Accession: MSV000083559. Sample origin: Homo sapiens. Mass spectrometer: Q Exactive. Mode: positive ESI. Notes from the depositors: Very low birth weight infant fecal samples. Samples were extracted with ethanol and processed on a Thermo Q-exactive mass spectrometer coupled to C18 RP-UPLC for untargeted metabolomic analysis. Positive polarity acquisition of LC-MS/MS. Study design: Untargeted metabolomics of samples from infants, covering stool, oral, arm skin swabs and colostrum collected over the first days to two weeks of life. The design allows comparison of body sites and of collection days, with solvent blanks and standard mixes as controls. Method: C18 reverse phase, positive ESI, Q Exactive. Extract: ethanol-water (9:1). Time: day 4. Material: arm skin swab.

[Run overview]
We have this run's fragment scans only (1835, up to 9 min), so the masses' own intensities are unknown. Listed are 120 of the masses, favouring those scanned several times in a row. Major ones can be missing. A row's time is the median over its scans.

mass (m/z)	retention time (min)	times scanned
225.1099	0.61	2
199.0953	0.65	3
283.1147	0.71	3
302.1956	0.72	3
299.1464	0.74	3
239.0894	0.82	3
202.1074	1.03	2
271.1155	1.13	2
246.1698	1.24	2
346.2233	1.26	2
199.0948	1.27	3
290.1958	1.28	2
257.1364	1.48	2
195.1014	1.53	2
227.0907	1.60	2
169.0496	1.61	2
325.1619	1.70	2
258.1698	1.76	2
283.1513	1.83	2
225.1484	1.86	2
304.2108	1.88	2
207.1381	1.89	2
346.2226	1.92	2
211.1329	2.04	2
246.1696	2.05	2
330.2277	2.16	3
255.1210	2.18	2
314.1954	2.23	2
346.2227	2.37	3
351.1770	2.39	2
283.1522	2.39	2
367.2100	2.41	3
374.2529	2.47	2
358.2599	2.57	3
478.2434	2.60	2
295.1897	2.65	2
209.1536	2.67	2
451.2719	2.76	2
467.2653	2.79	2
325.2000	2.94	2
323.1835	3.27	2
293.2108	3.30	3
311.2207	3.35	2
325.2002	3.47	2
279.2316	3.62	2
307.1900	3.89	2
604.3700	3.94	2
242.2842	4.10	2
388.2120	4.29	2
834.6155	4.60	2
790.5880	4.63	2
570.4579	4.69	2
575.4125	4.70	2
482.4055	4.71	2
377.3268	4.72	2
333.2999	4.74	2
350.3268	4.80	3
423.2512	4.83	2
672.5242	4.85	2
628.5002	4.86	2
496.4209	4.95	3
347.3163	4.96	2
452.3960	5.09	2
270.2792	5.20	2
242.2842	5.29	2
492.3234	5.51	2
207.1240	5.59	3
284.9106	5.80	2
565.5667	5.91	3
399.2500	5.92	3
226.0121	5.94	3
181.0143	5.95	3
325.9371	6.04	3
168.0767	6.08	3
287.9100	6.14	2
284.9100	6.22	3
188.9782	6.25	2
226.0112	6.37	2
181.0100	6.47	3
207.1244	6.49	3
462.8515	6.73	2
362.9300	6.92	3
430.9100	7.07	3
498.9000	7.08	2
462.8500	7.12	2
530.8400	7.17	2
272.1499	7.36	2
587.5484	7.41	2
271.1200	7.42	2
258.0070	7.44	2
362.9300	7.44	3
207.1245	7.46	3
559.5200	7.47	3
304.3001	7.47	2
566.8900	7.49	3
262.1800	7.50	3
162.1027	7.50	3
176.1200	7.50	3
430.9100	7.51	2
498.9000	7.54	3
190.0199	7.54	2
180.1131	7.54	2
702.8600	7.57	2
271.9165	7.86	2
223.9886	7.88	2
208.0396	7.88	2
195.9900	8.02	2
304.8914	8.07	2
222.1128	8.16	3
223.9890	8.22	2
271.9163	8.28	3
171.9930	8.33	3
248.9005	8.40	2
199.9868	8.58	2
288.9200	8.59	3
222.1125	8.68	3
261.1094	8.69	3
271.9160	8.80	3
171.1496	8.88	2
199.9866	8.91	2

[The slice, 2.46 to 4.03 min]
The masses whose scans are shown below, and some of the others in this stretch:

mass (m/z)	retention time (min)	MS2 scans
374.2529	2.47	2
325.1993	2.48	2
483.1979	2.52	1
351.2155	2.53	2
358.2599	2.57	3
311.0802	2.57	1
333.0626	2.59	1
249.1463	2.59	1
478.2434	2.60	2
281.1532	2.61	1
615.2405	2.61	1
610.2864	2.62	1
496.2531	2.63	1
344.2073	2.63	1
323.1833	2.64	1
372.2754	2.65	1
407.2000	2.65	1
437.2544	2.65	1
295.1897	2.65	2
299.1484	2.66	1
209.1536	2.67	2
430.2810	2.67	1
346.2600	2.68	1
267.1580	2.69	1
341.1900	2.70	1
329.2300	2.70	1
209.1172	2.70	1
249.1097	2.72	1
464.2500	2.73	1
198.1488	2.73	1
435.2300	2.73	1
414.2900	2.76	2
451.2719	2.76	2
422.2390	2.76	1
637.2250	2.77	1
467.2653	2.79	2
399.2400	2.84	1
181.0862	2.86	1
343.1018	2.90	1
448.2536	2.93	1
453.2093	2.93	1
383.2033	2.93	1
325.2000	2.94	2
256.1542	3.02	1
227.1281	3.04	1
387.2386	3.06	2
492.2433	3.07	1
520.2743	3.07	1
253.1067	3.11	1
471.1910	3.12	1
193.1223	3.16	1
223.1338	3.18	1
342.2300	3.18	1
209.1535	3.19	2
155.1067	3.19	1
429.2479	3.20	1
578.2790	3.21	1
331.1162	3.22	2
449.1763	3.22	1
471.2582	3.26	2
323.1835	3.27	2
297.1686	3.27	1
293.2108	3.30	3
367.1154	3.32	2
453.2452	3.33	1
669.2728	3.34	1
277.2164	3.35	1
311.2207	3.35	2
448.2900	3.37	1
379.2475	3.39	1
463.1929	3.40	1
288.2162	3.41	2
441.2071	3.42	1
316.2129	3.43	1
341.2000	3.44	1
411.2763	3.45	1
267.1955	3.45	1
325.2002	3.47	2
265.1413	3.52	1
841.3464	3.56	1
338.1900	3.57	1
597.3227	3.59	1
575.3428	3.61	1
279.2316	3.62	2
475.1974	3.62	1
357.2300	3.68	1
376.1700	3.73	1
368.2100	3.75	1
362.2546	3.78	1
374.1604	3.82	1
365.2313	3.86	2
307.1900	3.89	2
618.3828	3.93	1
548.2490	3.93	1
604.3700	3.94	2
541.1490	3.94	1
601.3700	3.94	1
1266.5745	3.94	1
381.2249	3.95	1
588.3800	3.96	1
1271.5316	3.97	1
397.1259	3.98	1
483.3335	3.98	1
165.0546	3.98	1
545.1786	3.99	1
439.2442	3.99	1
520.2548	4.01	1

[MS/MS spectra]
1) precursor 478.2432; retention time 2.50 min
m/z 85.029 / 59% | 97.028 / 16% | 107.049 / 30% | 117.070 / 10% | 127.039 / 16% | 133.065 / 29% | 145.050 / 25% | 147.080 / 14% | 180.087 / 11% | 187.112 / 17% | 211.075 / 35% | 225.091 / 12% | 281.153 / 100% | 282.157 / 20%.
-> Tentatively Aceroside I, OCC1OC(Oc2ccc3cc2Oc2ccc(cc2)CCC(O)CCCC3)C(O)C(O)C1O or a related isomer (C25H32O8, [M+NH4]+).
Annotated peaks: 85.029 C4H5O2+ | 97.028 C5H5O2+ | 107.049 C7H7O+ | 117.070 C9H9+ | 127.039 C6H7O3+ | 133.065 C9H9O+ | 145.050 C6H9O4+ | 147.080 C10H11O+ | 180.087 C6H14NO5+ | 187.112 C13H15O+ | 211.075 C14H11O2+ | 225.091 C15H13O2+ | 281.153 C19H21O2+
Candidates for C25H32O8 [M+NH4]+, with the chance of each: Aceroside I, OCC1OC(Oc2ccc3cc2Oc2ccc(cc2)CCC(O)CCCC3)C(O)C(O)C1O: 0.20 | Aceroside B1, OCC1OC(Oc2ccc3cc2Oc2ccc(cc2)CCCCC(O)CC3)C(O)C(O)C1O: 0.10 | OCC1OC(Oc2cc3ccc2Oc2ccc(cc2)CCC(O)CCCC3)C(O)C(O)C1O: 0.03 | not listed: 0.67

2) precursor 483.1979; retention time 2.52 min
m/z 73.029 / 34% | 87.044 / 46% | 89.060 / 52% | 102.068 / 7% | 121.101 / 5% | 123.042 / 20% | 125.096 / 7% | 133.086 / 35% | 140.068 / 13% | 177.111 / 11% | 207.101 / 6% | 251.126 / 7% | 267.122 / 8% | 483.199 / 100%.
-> Elutes with scan 1, and the two masses fit one molecule, C25H32O8, as [M+NH4]+ there and [M+Na]+ here. Tentatively Aceroside I, OCC1OC(Oc2ccc3cc2Oc2ccc(cc2)CCC(O)CCCC3)C(O)C(O)C1O or a related isomer (C25H32O8, [M+Na]+). Another ion of the same compound would help confirm this.
Annotated peaks: 73.029 C3H5O2+ | 87.044 C4H7O2+ | 89.060 C4H9O2+ | 121.101 C9H13+ | 123.042 C5H8NaO2+ | 125.096 C8H13O+ | 133.086 C6H13O3+ | 177.111 C8H17O4+ | 251.126 C12H20NaO4+ | 483.199 precursor

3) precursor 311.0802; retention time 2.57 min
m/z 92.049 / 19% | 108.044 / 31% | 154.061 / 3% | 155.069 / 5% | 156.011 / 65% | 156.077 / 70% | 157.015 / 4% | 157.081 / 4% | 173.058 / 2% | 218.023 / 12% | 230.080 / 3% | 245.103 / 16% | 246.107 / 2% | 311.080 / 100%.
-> [M+H]+, C12H14N4O4S, c1cc(N)ccc1S(=O)(=O)Nc1cc(OC)nc(OC)n1, Sulfadimethoxine [level 2] The isomer Sulfadoxine (COc1ncnc(NS(=O)(=O)c2ccc(N)cc2)c1OC) fits about as well. Belongs to Benzenoids / Benzene and substituted derivatives.
Annotated peaks: 92.049 C6H6N+ | 108.044 C6H6NO+ | 154.061 C6H8N3O2+ | 156.011 C6H6NO2S+ | 156.077 C6H10N3O2+ | 218.023 C6H8N3O4S+ (loss of C6H7N) | 245.103 C12H13N4O2+ (loss of H2O2S) | 311.080 precursor

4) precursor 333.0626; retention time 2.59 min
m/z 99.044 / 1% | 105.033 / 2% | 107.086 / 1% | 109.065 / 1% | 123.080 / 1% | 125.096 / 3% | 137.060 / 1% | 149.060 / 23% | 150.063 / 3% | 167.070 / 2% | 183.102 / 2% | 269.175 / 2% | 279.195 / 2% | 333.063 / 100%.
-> Comes out with scan 3, and the two masses fit one molecule, C12H14N4O4S, as [M+H]+ there and [M+Na]+ here. [M+Na]+ of C12H14N4O4S; best candidate, uncertain: Sulfadimethoxine, COc1cc(NS(=O)(=O)c2ccc(N)cc2)nc(OC)n1. Class: Benzene and substituted derivatives. Another ion of the same compound would help confirm this.
Annotated peaks: 99.044 C5H7O2+ | 105.033 C7H5O+ | 107.086 C8H11+ | 109.065 C7H9O+ | 123.080 C8H11O+ | 125.096 C8H13O+ | 137.060 C8H9O2+ | 149.060 C9H9O2+ | 167.070 C9H11O3+ | 333.063 precursor

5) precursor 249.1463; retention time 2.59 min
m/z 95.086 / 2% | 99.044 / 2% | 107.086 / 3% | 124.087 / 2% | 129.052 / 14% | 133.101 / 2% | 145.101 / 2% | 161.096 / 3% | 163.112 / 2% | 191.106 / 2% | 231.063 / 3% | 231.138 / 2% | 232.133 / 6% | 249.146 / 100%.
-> Ion C13H22NaO3+, likely [M+Na]+ of C13H22O3; structure open. This scan alone may not settle the call.
Annotated peaks: 95.086 C7H11+ | 99.044 C5H7O2+ | 107.086 C8H11+ | 129.052 C4H10NaO3+ | 133.101 C10H13+ | 145.101 C11H13+ | 161.096 C11H13O+ | 163.112 C11H15O+ | 249.146 precursor

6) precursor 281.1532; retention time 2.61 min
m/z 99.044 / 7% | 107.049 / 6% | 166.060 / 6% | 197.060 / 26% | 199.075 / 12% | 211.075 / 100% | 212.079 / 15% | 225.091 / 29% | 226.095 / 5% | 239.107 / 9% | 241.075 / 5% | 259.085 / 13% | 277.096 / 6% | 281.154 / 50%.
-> Ion C19H21O2+, likely [M+H]+ of C19H20O2; structure open.
Annotated peaks: 99.044 C5H7O2+ | 107.049 C7H7O+ | 197.060 C13H9O2+ (loss of C6H12) | 199.075 C13H11O2+ (loss of C6H10) | 211.075 C14H11O2+ (loss of C5H10) | 225.091 C15H13O2+ (loss of C4H8) | 239.107 C16H15O2+ (loss of C3H6) | 281.154 precursor
Candidates for C19H20O2 [M+H]+, with the chance of each: Oc1ccc2cc1-c1cc(ccc1O)CCCC=CCC2 (in silico): 0.07 | Oc1ccc2cc1Oc1ccc(cc1)CCCC=CCC2: 0.04 | not listed: 0.89

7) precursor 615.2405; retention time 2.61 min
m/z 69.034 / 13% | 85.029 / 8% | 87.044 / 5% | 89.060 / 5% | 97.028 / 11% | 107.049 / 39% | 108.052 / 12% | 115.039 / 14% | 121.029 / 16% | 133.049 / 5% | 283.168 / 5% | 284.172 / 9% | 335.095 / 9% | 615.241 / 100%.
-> Ion C30H40NaO12+, likely [M+Na]+ of C30H40O12; structure open.
Annotated peaks: 69.034 C4H5O+ | 85.029 C4H5O2+ | 87.044 C4H7O2+ | 89.060 C4H9O2+ | 97.028 C5H5O2+ | 107.049 C7H7O+ | 115.039 C5H7O3+ | 121.029 C7H5O2+ | 133.049 C5H9O4+ | 283.168 C17H24NaO2+ | 335.095 C11H20NaO10+ | 615.241 precursor

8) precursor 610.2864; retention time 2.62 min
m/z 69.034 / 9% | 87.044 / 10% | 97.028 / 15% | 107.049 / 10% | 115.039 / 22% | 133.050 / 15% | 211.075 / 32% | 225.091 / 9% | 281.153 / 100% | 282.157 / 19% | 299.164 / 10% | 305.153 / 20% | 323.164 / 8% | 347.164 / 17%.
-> Comes out with scan 7, and together they fit one molecule, C30H40O12, as [M+Na]+ there and [M+NH4]+ here. Tentatively Aceroside III, OCC1(O)COC(OCC2OC(OC3CCCCc4ccc(O)c(c4)Oc4ccc(cc4)CC3)C(O)C(O)C2O)C1O or a related isomer (C30H40O12, [M+NH4]+).
Annotated peaks: 69.034 C4H5O+ | 87.044 C4H7O2+ | 97.028 C5H5O2+ | 107.049 C7H7O+ | 115.039 C5H7O3+ | 133.050 C5H9O4+ | 211.075 C14H11O2+ | 225.091 C15H13O2+ | 281.153 C19H21O2+ | 299.164 C19H23O3+ | 305.153 C21H21O2+ | 323.164 C21H23O3+
Candidates for C30H40O12 [M+NH4]+, with the chance of each: Aceroside III, OCC1(O)COC(OCC2OC(OC3CCCCc4ccc(O)c(c4)Oc4ccc(cc4)CC3)C(O)C(O)C2O)C1O: 0.34 | OCC1(O)COC(OCC2OC(OC3CCCCc4ccc(O)c(c4)Oc4cccc(c4)CC3)C(O)C(O)C2O)C1O: 0.13 | not listed: 0.53

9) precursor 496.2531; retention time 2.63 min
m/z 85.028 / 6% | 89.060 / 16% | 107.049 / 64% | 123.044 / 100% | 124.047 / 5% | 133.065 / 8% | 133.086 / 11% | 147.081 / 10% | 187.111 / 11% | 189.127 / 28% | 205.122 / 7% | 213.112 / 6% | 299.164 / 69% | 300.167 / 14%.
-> Ion C25H38NO9+, likely [M+NH4]+ of C25H34O9; structure open.
Annotated peaks: 85.028 C4H5O2+ | 89.060 C4H9O2+ | 107.049 C7H7O+ | 123.044 C7H7O2+ | 133.065 C9H9O+ | 133.086 C6H13O3+ | 147.081 C10H11O+ | 187.111 C13H15O+ | 189.127 C13H17O+ | 205.122 C13H17O2+ | 213.112 C11H17O4+ | 299.164 C19H23O3+

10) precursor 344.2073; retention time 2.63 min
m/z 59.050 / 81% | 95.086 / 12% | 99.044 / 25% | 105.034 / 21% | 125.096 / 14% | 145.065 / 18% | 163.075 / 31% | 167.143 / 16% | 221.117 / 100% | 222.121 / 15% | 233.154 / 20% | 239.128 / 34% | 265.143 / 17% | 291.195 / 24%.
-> Ion C17H30NO6+, likely [M+NH4]+ of C17H26O6; structure open. This scan alone may not settle the call.
Annotated peaks: 59.050 C3H7O+ | 95.086 C7H11+ | 99.044 C5H7O2+ | 105.034 C7H5O+ | 125.096 C8H13O+ | 145.065 C10H9O+ | 163.075 C10H11O2+ | 167.143 C11H19O+ | 233.154 C15H21O2+ | 239.128 C13H19O4+ | 265.143 C15H21O4+

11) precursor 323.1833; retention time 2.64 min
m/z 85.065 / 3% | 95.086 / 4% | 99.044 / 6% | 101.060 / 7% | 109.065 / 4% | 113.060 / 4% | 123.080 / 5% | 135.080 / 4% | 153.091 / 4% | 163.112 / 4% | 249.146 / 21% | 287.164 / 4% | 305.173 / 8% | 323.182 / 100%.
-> Ion C16H28NaO5+, likely [M+Na]+ of C16H28O5; structure open. Another ion of the same compound would help confirm this.
Annotated peaks: 85.065 C5H9O+ | 95.086 C7H11+ | 99.044 C5H7O2+ | 101.060 C5H9O2+ | 109.065 C7H9O+ | 113.060 C6H9O2+ | 123.080 C8H11O+ | 135.080 C9H11O+ | 153.091 C9H13O2+ | 163.112 C11H15O+ | 249.146 C13H22NaO3+ (loss of C3H6O2) | 305.173 C16H26NaO4+ (loss of H2O) | 323.182 precursor

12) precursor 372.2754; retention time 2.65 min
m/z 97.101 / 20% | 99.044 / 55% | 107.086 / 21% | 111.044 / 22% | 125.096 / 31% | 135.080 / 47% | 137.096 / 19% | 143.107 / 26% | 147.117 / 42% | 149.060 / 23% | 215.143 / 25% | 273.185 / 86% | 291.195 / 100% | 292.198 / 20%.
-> Ion C20H38NO5+, likely [M+NH4]+ of C20H34O5; structure open. This scan alone may not settle the call.
Annotated peaks: 97.101 C7H13+ | 99.044 C5H7O2+ | 107.086 C8H11+ | 111.044 C6H7O2+ | 125.096 C8H13O+ | 135.080 C9H11O+ | 137.096 C9H13O+ | 143.107 C8H15O2+ | 147.117 C11H15+ | 149.060 C9H9O2+ | 273.185 C18H25O2+ | 291.195 C18H27O3+

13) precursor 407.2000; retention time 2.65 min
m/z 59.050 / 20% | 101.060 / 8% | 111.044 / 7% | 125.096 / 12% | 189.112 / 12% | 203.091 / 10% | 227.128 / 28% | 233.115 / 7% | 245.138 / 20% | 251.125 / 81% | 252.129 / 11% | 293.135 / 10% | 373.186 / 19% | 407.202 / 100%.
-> By mass alone: 125.096 C8H13O+, 111.044 C6H7O2+, 101.060 C5H9O2+, 59.050 C3H7O+.

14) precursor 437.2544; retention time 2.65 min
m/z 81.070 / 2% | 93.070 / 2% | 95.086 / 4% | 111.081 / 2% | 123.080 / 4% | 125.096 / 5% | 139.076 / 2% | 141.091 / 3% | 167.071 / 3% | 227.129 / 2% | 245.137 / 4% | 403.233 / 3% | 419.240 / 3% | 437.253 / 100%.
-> Tentative composition C24H38NO4S+. The selected precursor is its M+1 isotope peak.

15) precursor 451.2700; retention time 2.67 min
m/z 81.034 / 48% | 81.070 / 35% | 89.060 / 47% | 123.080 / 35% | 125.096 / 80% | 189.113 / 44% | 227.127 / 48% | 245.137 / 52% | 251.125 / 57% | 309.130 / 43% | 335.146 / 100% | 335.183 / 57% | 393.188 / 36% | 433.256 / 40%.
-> By mass alone: 125.096 C8H13O+, 89.060 C4H9O2+, 81.070 C6H9+, 81.034 C5H5O+.

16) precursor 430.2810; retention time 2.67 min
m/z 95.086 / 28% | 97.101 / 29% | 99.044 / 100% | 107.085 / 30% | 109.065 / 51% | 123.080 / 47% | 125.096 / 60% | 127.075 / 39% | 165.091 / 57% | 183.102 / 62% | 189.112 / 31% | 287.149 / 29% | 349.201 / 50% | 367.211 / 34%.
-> Ion C22H40NO7+, likely [M+NH4]+ of C22H36O7; structure open. This scan alone may not settle the call.
Annotated peaks: 95.086 C7H11+ | 97.101 C7H13+ | 99.044 C5H7O2+ | 107.085 C8H11+ | 109.065 C7H9O+ | 123.080 C8H11O+ | 125.096 C8H13O+ | 127.075 C7H11O2+ | 165.091 C10H13O2+ | 183.102 C10H15O3+ | 189.112 C9H17O4+ | 287.149 C14H23O6+ | 349.201 C20H29O5+ | 367.211 C20H31O6+

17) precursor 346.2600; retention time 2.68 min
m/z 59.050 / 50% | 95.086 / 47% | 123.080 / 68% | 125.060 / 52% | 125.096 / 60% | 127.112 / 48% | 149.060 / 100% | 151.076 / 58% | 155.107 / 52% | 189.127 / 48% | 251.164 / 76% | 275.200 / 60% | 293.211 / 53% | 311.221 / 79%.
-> Tentative composition C18H36NO5+. This scan alone may not settle the call.
Annotated peaks: 59.050 C3H7O+ | 95.086 C7H11+ | 123.080 C8H11O+ | 125.060 C7H9O2+ | 125.096 C8H13O+ | 127.112 C8H15O+ | 149.060 C9H9O2+ | 151.076 C9H11O2+ | 155.107 C9H15O2+ | 189.127 C13H17O+ | 251.164 C15H23O3+ | 275.200 C18H27O2+ | 293.211 C18H29O3+ (loss of 2 H2O + NH3) | 311.221 C18H31O4+ (loss of H2O + NH3)

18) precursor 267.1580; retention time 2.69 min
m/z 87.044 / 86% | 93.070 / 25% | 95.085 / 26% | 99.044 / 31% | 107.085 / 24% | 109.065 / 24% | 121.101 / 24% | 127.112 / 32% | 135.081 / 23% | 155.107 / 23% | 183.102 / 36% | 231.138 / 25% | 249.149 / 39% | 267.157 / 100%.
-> Precursor loses H2O to 249.149, C6H10O4 to 121.101. Tentative formulas, best first: C15H23O4+, score 0.87. Under C15H23O4+: fragment formulas: 249.149 C15H21O3+, 231.138 C15H19O2+, 183.102 C10H15O3+, 155.107 C9H15O2+, 135.081 C9H11O+, 127.112 C8H15O+, 121.101 C9H13+, 109.065 C7H9O+, 107.085 C8H11+, 99.044 C5H7O2+, 95.085 C7H11+, 93.070 C7H9+, 87.044 C4H7O2+. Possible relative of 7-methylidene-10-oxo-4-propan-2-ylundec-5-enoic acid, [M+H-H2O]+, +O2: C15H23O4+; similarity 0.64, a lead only.

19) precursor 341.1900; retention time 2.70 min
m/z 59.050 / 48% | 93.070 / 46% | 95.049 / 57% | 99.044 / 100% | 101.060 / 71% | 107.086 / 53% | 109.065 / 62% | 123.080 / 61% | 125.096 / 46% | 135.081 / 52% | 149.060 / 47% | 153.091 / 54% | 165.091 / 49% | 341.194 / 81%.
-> By mass alone: 135.081 C9H11O+, 125.096 C8H13O+, 123.080 C8H11O+, 109.065 C7H9O+, 107.086 C8H11+, 101.060 C5H9O2+, 99.044 C5H7O2+, 95.049 C6H7O+, 93.070 C7H9+, 59.050 C3H7O+. Tentative formulas, best first: C17H29N2O3S+, score 0.33.

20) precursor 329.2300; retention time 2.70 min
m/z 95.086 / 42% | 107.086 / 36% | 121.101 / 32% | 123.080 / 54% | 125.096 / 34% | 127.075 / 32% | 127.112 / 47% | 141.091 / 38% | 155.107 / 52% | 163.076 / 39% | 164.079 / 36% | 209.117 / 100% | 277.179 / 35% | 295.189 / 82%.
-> Ion C18H33O5+, likely [M+H]+ of C18H32O5; structure open.
Annotated peaks: 95.086 C7H11+ | 107.086 C8H11+ | 121.101 C9H13+ | 123.080 C8H11O+ | 125.096 C8H13O+ | 127.075 C7H11O2+ | 127.112 C8H15O+ | 141.091 C8H13O2+ | 155.107 C9H15O2+ | 163.076 C10H11O2+ | 277.179 C17H25O3+ | 295.189 C17H27O4+

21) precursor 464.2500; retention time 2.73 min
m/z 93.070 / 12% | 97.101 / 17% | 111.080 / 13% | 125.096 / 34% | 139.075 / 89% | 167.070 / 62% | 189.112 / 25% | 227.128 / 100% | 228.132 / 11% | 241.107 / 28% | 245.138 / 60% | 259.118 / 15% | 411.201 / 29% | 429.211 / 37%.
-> Tentative composition C21H38NO10+.
Annotated peaks: 93.070 C7H9+ | 97.101 C7H13+ | 111.080 C7H11O+ | 125.096 C8H13O+ | 139.075 C8H11O2+ | 167.070 C9H11O3+ | 189.112 C9H17O4+ | 227.128 C12H19O4+ | 241.107 C12H17O5+ | 245.138 C12H21O5+ | 259.118 C12H19O6+ | 411.201 C21H31O8+ (loss of 2 H2O + NH3) | 429.211 C21H33O9+ (loss of H2O + NH3)

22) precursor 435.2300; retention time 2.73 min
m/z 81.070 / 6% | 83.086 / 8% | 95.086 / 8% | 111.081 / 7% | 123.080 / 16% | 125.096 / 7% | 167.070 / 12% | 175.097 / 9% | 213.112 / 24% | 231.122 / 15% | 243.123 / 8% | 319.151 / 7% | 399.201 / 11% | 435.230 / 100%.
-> Tentative composition C26H36KO3+. Another ion of the same compound would help confirm this.
Annotated peaks: 81.070 C6H9+ | 83.086 C6H11+ | 95.086 C7H11+ | 111.081 C7H11O+ | 123.080 C8H11O+ | 125.096 C8H13O+ | 167.070 C9H11O3+ | 435.230 precursor

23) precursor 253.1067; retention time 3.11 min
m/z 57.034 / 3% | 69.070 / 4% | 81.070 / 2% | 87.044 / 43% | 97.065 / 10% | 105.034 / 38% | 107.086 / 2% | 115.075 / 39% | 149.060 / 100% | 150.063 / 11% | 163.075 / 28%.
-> Ion C13H17O5+, likely [M+H]+ of C13H16O5; structure open. Class: Benzene and substituted derivatives.
Annotated peaks: 87.044 C4H7O2+ | 97.065 C6H9O+ | 105.034 C7H5O+ | 115.075 C6H11O2+ | 149.060 C9H9O2+ | 163.075 C10H11O2+ (loss of C3H6O3)

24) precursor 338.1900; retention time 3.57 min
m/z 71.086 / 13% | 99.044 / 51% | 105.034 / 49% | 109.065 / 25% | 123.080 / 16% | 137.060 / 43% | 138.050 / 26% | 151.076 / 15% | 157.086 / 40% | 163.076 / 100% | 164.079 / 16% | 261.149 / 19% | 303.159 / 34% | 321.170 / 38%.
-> By mass alone: 123.080 C8H11O+, 109.065 C7H9O+, 99.044 C5H7O2+, 71.086 C5H11+.

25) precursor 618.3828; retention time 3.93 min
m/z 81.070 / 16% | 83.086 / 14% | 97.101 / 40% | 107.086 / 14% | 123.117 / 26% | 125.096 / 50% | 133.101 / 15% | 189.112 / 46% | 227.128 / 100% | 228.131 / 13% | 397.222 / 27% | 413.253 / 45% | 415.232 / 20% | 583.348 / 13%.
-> Tentative composition C31H56NO11+.
Annotated peaks: 81.070 C6H9+ | 83.086 C6H11+ | 97.101 C7H13+ | 107.086 C8H11+ | 123.117 C9H15+ | 125.096 C8H13O+ | 133.101 C10H13+ | 189.112 C9H17O4+ | 227.128 C12H19O4+ | 397.222 C21H33O7+ | 413.253 C22H37O7+ | 415.232 C21H35O8+ | 583.348 C31H51O10+ (loss of H2O + NH3)

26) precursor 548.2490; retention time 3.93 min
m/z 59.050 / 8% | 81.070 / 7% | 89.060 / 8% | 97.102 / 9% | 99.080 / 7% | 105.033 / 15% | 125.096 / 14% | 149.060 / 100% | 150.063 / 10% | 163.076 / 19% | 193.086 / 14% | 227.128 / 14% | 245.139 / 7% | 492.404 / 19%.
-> Tentative composition C28H38NO10+.
Annotated peaks: 59.050 C3H7O+ | 81.070 C6H9+ | 89.060 C4H9O2+ | 97.102 C7H13+ | 99.080 C6H11O+ | 105.033 C7H5O+ | 125.096 C8H13O+ | 149.060 C9H9O2+ | 163.076 C10H11O2+ | 193.086 C11H13O3+ | 227.128 C12H19O4+ | 245.139 C12H21O5+

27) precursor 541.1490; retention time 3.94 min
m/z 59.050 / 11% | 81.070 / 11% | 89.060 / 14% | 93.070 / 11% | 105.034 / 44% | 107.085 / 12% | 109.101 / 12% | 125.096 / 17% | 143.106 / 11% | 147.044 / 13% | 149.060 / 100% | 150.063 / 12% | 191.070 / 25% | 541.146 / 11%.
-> Tentative formulas, best first: C31H25O9+, score 0.64. Under C31H25O9+: fragment formulas: 191.070 C11H11O3+, 149.060 C9H9O2+, 147.044 C9H7O2+, 125.096 C8H13O+, 109.101 C8H13+, 107.085 C8H11+, 105.034 C7H5O+, 93.070 C7H9+, 81.070 C6H9+, 59.050 C3H7O+.

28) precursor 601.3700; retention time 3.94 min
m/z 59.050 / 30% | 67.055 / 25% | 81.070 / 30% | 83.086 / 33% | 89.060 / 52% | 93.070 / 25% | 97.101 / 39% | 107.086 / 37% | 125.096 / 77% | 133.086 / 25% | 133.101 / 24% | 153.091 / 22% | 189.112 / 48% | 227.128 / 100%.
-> By mass alone: 133.101 C10H13+, 125.096 C8H13O+, 107.086 C8H11+, 97.101 C7H13+, 93.070 C7H9+, 89.060 C4H9O2+, 83.086 C6H11+, 81.070 C6H9+, 67.055 C5H7+, 59.050 C3H7O+. Tentative formulas, best first: C30H53N2O10+, score 0.29.

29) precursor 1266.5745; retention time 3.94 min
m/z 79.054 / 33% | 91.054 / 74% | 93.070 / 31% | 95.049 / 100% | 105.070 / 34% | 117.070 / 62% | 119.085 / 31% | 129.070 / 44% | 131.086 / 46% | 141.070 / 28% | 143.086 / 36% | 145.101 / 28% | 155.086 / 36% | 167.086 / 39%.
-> By mass alone: 155.086 C12H11+, 145.101 C11H13+, 143.086 C11H11+, 141.070 C11H9+, 131.086 C10H11+, 129.070 C10H9+, 119.085 C9H11+, 117.070 C9H9+, 105.070 C8H9+, 95.049 C6H7O+, 93.070 C7H9+, 91.054 C7H7+, 79.054 C6H7+.

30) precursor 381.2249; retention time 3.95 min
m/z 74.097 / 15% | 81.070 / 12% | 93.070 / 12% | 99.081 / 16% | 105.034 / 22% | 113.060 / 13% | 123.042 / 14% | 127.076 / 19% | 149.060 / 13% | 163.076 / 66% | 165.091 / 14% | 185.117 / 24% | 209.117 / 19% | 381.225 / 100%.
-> Tentative composition C19H34NaO6+. Another ion of the same compound would help confirm this.
Annotated peaks: 81.070 C6H9+ | 93.070 C7H9+ | 99.081 C6H11O+ | 105.034 C7H5O+ | 113.060 C6H9O2+ | 123.042 C5H8NaO2+ | 127.076 C7H11O2+ | 149.060 C9H9O2+ | 163.076 C10H11O2+ | 165.091 C10H13O2+ | 185.117 C10H17O3+ | 209.117 C12H17O3+ | 381.225 precursor

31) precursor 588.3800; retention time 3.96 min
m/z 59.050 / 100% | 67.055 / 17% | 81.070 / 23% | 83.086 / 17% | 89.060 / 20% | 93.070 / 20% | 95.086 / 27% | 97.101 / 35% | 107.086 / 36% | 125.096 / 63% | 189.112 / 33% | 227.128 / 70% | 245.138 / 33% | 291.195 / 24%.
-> By mass alone: 125.096 C8H13O+, 107.086 C8H11+, 97.101 C7H13+, 95.086 C7H11+, 93.070 C7H9+, 89.060 C4H9O2+, 83.086 C6H11+, 81.070 C6H9+, 67.055 C5H7+, 59.050 C3H7O+. Tentative formulas, best first: C36H50N3O4+, score 0.22.

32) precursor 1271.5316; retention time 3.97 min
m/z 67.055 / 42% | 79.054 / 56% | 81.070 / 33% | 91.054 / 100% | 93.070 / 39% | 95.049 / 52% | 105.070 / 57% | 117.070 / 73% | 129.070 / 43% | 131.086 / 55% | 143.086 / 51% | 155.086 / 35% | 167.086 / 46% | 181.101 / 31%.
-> By mass alone: 155.086 C12H11+, 143.086 C11H11+, 131.086 C10H11+, 129.070 C10H9+, 117.070 C9H9+, 105.070 C8H9+, 95.049 C6H7O+, 93.070 C7H9+, 91.054 C7H7+, 81.070 C6H9+, 79.054 C6H7+, 67.055 C5H7+.

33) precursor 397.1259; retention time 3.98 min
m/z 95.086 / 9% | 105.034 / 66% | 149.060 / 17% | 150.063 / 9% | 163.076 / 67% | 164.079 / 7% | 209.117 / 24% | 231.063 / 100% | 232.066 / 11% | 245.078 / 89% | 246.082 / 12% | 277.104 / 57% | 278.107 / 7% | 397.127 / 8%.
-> Tentative composition C20H22NaO7+.
Annotated peaks: 95.086 C7H11+ | 105.034 C7H5O+ | 149.060 C9H9O2+ | 163.076 C10H11O2+ | 209.117 C12H17O3+ | 231.063 C11H12NaO4+ | 245.078 C12H14NaO4+ | 277.104 C13H18NaO5+ | 397.127 precursor

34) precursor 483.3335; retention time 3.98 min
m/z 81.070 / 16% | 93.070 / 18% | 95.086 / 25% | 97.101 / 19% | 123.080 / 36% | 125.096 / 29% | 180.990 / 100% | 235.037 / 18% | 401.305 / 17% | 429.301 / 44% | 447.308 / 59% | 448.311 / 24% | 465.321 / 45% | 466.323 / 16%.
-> Tentative composition C27H47O7+. This scan alone may not settle the call.
Annotated peaks: 81.070 C6H9+ | 93.070 C7H9+ | 95.086 C7H11+ | 97.101 C7H13+ | 123.080 C8H11O+ | 125.096 C8H13O+ | 401.305 C26H41O3+ | 429.301 C27H41O4+ (loss of 3 H2O) | 465.321 C27H45O6+ (loss of H2O)

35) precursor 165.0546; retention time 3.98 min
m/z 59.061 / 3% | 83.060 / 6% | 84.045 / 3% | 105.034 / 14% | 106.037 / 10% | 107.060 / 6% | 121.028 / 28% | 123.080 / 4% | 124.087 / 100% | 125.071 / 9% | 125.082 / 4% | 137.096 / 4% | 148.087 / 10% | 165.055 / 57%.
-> Tentative composition C9H9O3+. Much of the strong signal is not assigned to this ion.

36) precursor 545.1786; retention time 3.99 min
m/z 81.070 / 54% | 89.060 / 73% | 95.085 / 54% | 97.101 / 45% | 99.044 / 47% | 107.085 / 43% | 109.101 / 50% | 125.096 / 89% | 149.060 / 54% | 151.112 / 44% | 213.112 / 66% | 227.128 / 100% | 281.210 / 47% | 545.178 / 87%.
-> Tentative composition C27H33N2O6S2+. The call may need more than this one scan.
Annotated peaks: 81.070 C6H9+ | 95.085 C7H11+ | 97.101 C7H13+ | 99.044 C5H7O2+ | 107.085 C8H11+ | 109.101 C8H13+ | 125.096 C8H13O+ | 149.060 C9H9O2+ | 151.112 C10H15O+ | 213.112 C11H17O4+ | 227.128 C12H19O4+ | 545.178 precursor

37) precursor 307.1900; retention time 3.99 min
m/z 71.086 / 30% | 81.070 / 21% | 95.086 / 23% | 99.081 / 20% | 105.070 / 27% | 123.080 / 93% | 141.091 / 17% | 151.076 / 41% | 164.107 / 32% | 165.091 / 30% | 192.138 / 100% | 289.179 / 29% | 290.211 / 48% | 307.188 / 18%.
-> Composition C18H27O4+; not identified further. This scan alone may not settle the call.
Annotated peaks: 71.086 C5H11+ | 81.070 C6H9+ | 95.086 C7H11+ | 99.081 C6H11O+ | 105.070 C8H9+ | 123.080 C8H11O+ | 141.091 C8H13O2+ | 151.076 C9H11O2+ | 165.091 C10H13O2+ | 289.179 C18H25O3+ (loss of H2O) | 307.188 precursor

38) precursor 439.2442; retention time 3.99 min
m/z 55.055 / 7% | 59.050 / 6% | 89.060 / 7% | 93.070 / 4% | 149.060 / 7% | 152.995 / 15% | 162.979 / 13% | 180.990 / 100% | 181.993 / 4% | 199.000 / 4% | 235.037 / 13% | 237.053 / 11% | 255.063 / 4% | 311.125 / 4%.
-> Ion C20H40O8P+, likely [M+H]+ of C20H39O8P; structure open.
Annotated peaks: 55.055 C4H7+ | 59.050 C3H7O+ | 89.060 C4H9O2+ | 93.070 C7H9+ | 149.060 C9H9O2+ | 152.995 C3H6O5P+ | 162.979 C4H4O5P+ | 180.990 C4H6O6P+ | 199.000 C4H8O7P+ | 235.037 C8H12O6P+ | 237.053 C8H14O6P+ | 255.063 C8H16O7P+ | 311.125 C12H24O7P+
Candidates for C20H39O8P [M+H]+, with the chance of each: CCCCOC(=O)C(CC(=O)OCCCCO)P(=O)(OCCCC)OCCCC (in silico): 0.12 | CCCCOC(=O)C(CC(=O)OCC(O)CC)P(=O)(OCCCC)OCCCC (in silico): 0.03 | not listed: 0.85

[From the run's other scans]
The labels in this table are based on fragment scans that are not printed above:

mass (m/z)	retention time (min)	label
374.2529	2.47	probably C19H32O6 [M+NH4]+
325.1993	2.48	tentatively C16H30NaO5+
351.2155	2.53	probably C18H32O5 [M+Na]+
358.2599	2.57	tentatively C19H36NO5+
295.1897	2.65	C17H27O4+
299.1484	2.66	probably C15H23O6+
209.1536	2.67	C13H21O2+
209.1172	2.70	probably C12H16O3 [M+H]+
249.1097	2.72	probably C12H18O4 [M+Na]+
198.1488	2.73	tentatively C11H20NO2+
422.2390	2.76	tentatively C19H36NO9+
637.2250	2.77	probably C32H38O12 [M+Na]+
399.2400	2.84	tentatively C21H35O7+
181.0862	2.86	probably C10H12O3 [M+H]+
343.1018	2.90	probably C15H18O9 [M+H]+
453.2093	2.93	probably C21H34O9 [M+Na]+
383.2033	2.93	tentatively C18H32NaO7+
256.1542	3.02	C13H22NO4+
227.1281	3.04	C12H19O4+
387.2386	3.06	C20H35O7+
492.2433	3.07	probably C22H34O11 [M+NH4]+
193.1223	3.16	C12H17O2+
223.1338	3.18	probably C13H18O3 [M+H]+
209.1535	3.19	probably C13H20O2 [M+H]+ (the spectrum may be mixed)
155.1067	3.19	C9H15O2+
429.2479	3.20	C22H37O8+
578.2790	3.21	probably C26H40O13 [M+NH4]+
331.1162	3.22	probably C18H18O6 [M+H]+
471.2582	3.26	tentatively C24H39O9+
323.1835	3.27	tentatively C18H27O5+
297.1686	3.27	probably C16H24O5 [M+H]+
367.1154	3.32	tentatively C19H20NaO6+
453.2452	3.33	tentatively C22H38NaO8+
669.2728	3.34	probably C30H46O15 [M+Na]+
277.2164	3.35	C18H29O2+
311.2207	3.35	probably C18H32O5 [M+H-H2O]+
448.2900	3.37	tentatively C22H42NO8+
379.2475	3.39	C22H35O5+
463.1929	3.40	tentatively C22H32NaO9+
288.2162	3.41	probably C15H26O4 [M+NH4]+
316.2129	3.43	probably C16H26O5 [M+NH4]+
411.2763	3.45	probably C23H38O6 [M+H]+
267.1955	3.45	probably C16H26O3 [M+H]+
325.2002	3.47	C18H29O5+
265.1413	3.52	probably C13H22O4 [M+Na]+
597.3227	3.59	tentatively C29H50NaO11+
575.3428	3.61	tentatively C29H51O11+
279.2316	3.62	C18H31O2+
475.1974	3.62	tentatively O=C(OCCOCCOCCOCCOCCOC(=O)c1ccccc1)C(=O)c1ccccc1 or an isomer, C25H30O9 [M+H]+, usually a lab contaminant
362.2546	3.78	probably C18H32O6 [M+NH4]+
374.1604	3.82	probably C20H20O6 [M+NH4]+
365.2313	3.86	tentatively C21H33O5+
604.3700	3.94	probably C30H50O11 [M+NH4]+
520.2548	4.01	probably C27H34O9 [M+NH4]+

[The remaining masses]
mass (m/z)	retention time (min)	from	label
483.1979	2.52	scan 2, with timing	probably [M+Na]+ of the molecule that gives 478.2434 (tentatively Aceroside I or an isomer)
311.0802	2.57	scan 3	putatively Sulfadimethoxine or an isomer, C12H14N4O4S [M+H]+, often an added standard
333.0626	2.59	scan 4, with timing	probably [M+Na]+ of the molecule that gives 311.0802 (putatively Sulfadimethoxine or an isomer), often an added standard
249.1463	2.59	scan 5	probably C13H22O3 [M+Na]+
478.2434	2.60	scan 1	tentatively Aceroside I or an isomer, C25H32O8 [M+NH4]+
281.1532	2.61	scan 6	probably C19H20O2 [M+H]+
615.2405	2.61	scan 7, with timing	probably [M+Na]+ of the molecule that gives 610.2864 (tentatively Aceroside III or an isomer)
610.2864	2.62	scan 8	tentatively Aceroside III or an isomer, C30H40O12 [M+NH4]+
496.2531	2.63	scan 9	probably C25H34O9 [M+NH4]+
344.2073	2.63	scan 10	probably C17H26O6 [M+NH4]+
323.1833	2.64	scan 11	probably C16H28O5 [M+Na]+
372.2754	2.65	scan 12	probably C20H34O5 [M+NH4]+
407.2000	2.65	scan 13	no label
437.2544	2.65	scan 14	perhaps an isotope peak of C24H38NO4S+
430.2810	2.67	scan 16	probably C22H36O7 [M+NH4]+
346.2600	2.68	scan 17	tentatively C18H36NO5+
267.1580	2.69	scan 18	no label
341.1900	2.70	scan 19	no label
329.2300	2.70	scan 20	probably C18H32O5 [M+H]+
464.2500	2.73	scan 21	tentatively C21H38NO10+
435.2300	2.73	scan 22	tentatively C26H36KO3+
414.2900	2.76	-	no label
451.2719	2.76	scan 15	no label
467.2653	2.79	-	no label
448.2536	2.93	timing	probably [M+NH4]+ of the molecule that gives 453.2093 (C21H34O9)
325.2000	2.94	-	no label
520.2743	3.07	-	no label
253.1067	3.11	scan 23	probably C13H16O5 [M+H]+
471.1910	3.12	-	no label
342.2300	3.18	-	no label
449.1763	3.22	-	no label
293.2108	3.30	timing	probably [M+H-2H2O]+ of the molecule that gives 311.2207 (C18H32O5)
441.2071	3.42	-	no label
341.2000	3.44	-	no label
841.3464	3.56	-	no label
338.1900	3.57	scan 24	no label
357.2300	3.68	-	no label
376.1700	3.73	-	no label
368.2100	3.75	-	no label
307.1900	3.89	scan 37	probably C18H27O4+
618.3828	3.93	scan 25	tentatively C31H56NO11+
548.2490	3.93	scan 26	tentatively C28H38NO10+
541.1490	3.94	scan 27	no label
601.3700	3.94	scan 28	no label
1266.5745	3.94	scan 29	no label
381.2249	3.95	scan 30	tentatively C19H34NaO6+
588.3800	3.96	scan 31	no label
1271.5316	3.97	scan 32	no label
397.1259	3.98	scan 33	tentatively C20H22NaO7+
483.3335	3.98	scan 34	tentatively C27H47O7+
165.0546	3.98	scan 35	tentatively C9H9O3+ (the spectrum may be mixed)
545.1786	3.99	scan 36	tentatively C27H33N2O6S2+
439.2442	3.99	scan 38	probably C20H39O8P [M+H]+

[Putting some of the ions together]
- At 2.57 min, 2 masses probably come from one molecule, putatively Sulfadimethoxine or an isomer (C12H14N4O4S), often an added standard: 311.0802 [M+H]+ and 333.0626 [M+Na]+.
- At 2.60 min, 2 masses probably come from one molecule, tentatively Aceroside I or an isomer (C25H32O8): 478.2434 [M+NH4]+ and 483.1979 [M+Na]+.
- At 2.62 min, 2 masses probably come from one molecule, tentatively Aceroside III or an isomer (C30H40O12): 610.2864 [M+NH4]+ and 615.2405 [M+Na]+.
- At 2.93 min, 2 masses probably come from one molecule, C21H34O9: 453.2093 [M+Na]+ and 448.2536 [M+NH4]+.
- At 3.35 min, 2 masses probably come from one molecule, C18H32O5: 311.2207 [M+H-H2O]+ and 293.2108 [M+H-2H2O]+.